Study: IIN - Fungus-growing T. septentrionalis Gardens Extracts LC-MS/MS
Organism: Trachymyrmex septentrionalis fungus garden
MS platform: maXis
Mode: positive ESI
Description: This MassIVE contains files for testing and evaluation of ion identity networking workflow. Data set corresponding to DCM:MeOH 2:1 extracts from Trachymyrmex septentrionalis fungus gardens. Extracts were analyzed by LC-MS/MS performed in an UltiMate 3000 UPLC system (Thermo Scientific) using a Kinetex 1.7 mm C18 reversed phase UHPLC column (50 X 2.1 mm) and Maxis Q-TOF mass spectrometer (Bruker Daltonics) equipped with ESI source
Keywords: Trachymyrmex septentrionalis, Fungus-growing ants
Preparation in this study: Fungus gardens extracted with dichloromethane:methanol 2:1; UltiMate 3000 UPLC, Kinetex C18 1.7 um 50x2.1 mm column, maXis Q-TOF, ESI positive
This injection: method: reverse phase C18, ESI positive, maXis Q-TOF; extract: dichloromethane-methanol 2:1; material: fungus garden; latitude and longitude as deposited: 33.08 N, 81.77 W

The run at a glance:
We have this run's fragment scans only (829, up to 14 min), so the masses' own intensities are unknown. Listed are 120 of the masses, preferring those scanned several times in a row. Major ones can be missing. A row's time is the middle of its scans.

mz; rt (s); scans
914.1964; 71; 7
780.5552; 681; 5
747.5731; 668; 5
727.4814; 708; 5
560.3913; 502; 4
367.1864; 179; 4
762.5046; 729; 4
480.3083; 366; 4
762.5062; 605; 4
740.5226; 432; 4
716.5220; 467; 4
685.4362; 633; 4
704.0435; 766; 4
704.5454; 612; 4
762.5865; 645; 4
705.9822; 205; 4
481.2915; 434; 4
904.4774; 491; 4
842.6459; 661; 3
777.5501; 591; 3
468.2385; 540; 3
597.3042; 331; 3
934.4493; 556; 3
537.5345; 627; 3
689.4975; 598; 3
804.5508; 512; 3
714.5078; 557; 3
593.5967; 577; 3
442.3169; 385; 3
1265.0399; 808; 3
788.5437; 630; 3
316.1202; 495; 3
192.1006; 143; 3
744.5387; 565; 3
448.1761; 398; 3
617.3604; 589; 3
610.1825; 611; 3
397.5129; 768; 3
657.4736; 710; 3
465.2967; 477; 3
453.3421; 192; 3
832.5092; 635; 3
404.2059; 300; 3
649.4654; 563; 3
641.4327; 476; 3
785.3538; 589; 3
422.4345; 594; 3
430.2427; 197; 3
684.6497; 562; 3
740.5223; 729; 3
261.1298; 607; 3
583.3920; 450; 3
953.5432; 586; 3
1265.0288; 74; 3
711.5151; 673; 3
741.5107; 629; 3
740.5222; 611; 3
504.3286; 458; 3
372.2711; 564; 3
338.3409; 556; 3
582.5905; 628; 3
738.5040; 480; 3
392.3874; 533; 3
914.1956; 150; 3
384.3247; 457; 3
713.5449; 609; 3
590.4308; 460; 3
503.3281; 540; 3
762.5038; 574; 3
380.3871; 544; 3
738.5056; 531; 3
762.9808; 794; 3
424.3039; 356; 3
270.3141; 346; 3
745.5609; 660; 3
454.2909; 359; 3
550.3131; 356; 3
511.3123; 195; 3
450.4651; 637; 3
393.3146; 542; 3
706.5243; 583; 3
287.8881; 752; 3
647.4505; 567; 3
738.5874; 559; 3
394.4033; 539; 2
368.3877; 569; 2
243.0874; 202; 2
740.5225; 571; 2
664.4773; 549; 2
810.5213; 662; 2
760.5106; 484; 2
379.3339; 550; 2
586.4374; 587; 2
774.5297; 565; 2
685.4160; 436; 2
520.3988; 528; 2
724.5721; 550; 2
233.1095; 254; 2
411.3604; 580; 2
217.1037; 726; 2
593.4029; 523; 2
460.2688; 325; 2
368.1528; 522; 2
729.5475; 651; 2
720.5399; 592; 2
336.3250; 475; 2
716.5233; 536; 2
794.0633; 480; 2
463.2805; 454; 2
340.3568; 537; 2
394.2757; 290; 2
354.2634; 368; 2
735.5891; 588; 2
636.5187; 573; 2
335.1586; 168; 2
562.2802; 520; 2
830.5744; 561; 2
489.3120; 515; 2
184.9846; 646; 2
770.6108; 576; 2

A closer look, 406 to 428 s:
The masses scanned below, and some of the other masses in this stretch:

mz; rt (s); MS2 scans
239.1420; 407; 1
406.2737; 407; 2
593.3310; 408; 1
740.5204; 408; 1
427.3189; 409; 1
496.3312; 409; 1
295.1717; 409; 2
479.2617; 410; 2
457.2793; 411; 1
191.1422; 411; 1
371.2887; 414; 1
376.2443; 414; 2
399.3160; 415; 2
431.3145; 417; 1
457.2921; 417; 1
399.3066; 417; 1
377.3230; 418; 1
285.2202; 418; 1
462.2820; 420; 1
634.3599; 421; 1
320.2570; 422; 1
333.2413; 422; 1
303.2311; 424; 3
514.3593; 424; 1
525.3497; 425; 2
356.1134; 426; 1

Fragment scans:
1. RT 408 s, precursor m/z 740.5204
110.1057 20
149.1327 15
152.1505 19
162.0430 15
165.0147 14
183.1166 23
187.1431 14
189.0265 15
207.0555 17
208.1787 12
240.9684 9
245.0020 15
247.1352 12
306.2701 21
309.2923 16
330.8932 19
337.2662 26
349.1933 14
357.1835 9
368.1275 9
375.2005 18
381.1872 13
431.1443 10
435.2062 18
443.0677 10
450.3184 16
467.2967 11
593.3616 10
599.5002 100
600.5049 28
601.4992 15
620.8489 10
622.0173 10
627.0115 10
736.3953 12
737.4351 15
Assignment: Level 3: PE 36:4 | C41H74NO8P | [M+H]+. Only the total of carbons and double bonds is known.
Annotated peaks:
- 599.5002 C39H67O4+
- 183.1166 C14H15+
- 149.1327 C11H17+

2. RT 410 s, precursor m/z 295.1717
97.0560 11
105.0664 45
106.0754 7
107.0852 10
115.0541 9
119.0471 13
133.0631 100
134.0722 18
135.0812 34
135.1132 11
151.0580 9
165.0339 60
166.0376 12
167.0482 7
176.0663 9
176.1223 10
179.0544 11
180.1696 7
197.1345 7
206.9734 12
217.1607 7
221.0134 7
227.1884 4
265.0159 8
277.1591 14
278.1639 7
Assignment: Low-mass fragments fit 135.0812 C9H11O+, 115.0541 C9H7+, 107.0852 C8H11+.

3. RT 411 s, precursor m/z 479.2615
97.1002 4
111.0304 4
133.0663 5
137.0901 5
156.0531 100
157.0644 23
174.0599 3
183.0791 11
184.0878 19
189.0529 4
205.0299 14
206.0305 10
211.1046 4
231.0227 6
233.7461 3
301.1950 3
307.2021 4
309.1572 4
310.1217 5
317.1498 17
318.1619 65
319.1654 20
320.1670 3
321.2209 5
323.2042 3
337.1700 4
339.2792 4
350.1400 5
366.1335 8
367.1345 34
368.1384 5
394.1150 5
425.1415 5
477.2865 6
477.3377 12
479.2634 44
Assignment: Ion formula probably C25H44NaO3S2+. Estimated probability 0.65.
Annotated peaks:
- 479.2634 C25H44NaO3S2+ (precursor)
- 367.1345 C17H28NaO3S2+
- 321.2209 C18H34NaOS+
- 97.1002 C7H13+

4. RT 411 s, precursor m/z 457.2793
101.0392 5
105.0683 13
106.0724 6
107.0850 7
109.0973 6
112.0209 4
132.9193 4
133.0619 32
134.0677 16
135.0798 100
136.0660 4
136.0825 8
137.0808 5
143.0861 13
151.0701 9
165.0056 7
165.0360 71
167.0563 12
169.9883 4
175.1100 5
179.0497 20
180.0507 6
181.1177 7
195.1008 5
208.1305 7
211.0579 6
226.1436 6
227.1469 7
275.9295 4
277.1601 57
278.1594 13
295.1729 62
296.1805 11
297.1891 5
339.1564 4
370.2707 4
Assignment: Ion C25H45O3S2+, likely [M+H]+ of C25H44O3S2; structure open. Estimated probability 0.79.
Annotated peaks:
- 297.1891 C17H29O2S+
- 295.1729 C17H27O2S+
- 277.1601 C17H25OS+
- 227.1469 C13H23OS+
- 195.1008 C11H15O3+
- 167.0563 C6H15OS2+
- 165.0360 C9H9OS+
- 143.0861 C11H11+
- 135.0798 C9H11O+
- 107.0850 C8H11+
- 101.0392 C8H5+

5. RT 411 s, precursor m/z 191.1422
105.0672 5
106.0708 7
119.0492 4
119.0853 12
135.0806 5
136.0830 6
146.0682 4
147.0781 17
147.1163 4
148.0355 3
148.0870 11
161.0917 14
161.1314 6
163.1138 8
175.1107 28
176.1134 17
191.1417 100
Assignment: The ion is C13H19O+.

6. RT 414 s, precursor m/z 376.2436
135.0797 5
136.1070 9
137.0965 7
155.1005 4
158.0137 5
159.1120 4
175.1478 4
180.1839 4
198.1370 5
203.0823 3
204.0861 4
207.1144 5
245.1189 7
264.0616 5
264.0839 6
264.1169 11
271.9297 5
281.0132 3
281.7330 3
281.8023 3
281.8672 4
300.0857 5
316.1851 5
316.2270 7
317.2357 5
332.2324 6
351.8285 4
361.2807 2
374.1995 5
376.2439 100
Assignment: Ion formula probably C20H35NNaO4+. This scan alone may not settle the call.

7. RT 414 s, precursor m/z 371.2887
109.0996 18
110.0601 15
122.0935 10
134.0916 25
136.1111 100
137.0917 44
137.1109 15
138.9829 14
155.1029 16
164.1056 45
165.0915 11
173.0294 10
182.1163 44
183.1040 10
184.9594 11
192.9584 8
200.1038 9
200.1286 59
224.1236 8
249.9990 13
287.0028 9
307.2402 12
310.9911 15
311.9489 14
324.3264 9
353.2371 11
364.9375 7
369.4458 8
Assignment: The ion is C20H39N2O4+. Estimated probability 0.93.
Annotated peaks:
- 307.2402 C18H31N2O2+
- 200.1286 C10H18NO3+
- 182.1163 C10H16NO2+
- 165.0915 C10H13O2+
- 164.1056 C10H14NO+
- 137.0917 C4H13N2O3+
- 136.1111 C9H14N+
- 110.0601 C6H8NO+

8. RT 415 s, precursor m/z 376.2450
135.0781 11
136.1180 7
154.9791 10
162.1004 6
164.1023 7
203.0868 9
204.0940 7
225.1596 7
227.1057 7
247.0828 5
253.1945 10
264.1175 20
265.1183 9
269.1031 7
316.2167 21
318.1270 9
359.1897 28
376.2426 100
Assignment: Ion formula probably C20H35NNaO4+. This scan alone may not settle the call.

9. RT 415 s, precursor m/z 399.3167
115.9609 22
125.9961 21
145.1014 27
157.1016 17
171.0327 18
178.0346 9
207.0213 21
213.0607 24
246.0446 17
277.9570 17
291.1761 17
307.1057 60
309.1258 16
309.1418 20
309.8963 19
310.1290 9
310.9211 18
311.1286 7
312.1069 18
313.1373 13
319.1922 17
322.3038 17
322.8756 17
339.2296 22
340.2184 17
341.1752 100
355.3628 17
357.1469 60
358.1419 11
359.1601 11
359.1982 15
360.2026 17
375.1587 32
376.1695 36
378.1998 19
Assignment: Low-mass fragments fit 157.1016 C12H13+, 145.1014 C11H13+.

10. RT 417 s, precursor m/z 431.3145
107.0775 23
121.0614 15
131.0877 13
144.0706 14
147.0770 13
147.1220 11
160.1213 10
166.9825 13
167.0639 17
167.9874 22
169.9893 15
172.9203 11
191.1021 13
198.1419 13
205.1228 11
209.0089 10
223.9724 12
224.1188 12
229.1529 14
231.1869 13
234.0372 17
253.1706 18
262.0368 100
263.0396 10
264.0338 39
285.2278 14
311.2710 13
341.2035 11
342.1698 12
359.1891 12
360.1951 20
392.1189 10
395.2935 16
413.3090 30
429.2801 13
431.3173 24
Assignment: Ion formula probably C27H43O4+. Some main peaks are unassigned, so the spectrum may be mixed.

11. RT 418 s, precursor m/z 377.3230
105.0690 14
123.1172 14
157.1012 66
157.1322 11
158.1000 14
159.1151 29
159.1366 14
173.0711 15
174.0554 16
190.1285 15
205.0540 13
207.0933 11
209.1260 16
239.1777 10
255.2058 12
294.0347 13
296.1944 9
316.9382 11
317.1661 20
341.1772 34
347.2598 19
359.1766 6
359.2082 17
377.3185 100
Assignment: Ion formula probably C28H41+. This scan alone may not settle the call. Some main peaks are unassigned, so the spectrum may be mixed.

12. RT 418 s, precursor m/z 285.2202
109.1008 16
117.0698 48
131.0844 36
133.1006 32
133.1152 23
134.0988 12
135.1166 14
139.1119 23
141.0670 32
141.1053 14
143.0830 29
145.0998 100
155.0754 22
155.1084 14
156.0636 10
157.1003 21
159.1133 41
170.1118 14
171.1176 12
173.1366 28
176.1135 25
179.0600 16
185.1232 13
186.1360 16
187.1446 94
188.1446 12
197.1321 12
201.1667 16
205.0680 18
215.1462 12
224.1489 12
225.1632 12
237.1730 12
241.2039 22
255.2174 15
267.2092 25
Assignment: The ion is C20H29O+. Some main peaks are unassigned, so the spectrum may be mixed.

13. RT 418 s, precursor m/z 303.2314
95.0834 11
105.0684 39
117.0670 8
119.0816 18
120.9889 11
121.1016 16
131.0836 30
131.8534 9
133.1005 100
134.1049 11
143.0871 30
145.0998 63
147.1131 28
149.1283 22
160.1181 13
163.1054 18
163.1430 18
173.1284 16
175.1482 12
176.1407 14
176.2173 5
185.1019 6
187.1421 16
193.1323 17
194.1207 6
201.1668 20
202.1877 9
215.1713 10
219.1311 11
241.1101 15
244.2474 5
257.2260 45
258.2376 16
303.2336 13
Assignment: The ion is C20H31O2+. Some main peaks are unassigned, so the spectrum may be mixed.

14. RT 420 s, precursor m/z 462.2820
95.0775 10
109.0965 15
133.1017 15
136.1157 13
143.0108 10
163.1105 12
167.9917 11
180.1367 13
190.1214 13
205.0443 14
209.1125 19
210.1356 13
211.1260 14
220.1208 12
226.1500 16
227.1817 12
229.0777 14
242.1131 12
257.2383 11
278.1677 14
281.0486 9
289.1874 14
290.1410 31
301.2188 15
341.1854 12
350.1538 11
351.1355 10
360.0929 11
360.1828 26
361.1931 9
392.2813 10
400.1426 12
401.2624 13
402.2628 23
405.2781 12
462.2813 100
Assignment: Neutral losses: C2H4O2 to 402.2628. Low-mass fragments fit 133.1017 C10H13+.

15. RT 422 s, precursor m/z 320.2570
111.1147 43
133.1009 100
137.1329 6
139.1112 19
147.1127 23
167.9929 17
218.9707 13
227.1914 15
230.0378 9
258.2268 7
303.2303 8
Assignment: The ion is C20H34NO2+. Estimated probability 0.97.
Annotated peaks:
- 303.2303 C20H31O2+ (NH3 lost)
- 139.1112 C9H15O+
- 137.1329 C10H17+
- 133.1009 C10H13+

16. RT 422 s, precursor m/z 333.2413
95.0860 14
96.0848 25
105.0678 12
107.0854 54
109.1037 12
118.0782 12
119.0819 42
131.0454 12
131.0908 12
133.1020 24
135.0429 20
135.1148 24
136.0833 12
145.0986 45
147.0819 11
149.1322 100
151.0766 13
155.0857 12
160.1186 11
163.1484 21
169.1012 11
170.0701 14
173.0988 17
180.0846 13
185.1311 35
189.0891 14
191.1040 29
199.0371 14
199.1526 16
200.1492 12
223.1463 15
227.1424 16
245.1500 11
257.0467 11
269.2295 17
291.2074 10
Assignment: Ion formula probably C21H33O3+. Some main peaks are unassigned, so the spectrum may be mixed.

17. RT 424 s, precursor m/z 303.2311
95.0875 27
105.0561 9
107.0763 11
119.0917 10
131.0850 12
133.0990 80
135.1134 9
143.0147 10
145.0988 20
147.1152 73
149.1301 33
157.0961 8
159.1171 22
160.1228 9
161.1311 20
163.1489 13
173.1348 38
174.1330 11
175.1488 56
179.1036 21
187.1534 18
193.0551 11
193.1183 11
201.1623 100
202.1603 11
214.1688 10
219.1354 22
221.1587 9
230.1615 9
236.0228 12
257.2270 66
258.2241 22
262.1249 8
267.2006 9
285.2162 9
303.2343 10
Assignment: The ion is C20H31O2+. Some main peaks are unassigned, so the spectrum may be mixed.

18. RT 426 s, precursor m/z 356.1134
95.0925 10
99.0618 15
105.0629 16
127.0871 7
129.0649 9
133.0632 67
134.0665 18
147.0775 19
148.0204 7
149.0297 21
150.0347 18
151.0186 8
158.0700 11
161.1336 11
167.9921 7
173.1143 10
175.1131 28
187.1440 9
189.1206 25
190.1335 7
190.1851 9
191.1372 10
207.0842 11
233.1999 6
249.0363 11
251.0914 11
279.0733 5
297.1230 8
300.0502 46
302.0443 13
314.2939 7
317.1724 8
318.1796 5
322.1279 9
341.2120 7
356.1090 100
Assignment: Neutral losses: H2S to 322.1279, C4H8 to 300.0502.

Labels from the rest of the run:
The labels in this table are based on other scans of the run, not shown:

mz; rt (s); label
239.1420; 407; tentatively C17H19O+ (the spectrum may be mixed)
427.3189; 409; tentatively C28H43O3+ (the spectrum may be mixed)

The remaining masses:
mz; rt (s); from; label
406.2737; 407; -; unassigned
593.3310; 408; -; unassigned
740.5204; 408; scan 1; PE 36:4, C41H74NO8P [M+H]+
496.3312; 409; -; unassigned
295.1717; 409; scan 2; unassigned
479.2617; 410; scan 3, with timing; probably [M+Na]+ of the molecule that gives 457.2793 (C25H44O3S2)
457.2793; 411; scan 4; probably C25H44O3S2 [M+H]+
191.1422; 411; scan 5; probably C13H19O+
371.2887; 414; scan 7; C20H39N2O4+
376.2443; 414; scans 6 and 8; tentatively C20H35NNaO4+
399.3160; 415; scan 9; unassigned
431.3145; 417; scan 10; tentatively C27H43O4+ (the spectrum may be mixed)
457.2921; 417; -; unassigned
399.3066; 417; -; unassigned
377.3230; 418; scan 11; tentatively C28H41+ (the spectrum may be mixed)
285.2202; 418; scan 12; probably C20H29O+ (the spectrum may be mixed)
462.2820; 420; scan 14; unassigned
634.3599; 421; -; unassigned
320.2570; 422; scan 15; C20H34NO2+
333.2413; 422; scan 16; tentatively C21H33O3+ (the spectrum may be mixed)
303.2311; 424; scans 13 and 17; probably C20H31O2+ (the spectrum may be mixed)
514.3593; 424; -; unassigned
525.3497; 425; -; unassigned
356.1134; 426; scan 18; unassigned

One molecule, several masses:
- At 411 s, 2 masses probably come from one molecule, C25H44O3S2: 457.2793 [M+H]+ and 479.2617 [M+Na]+.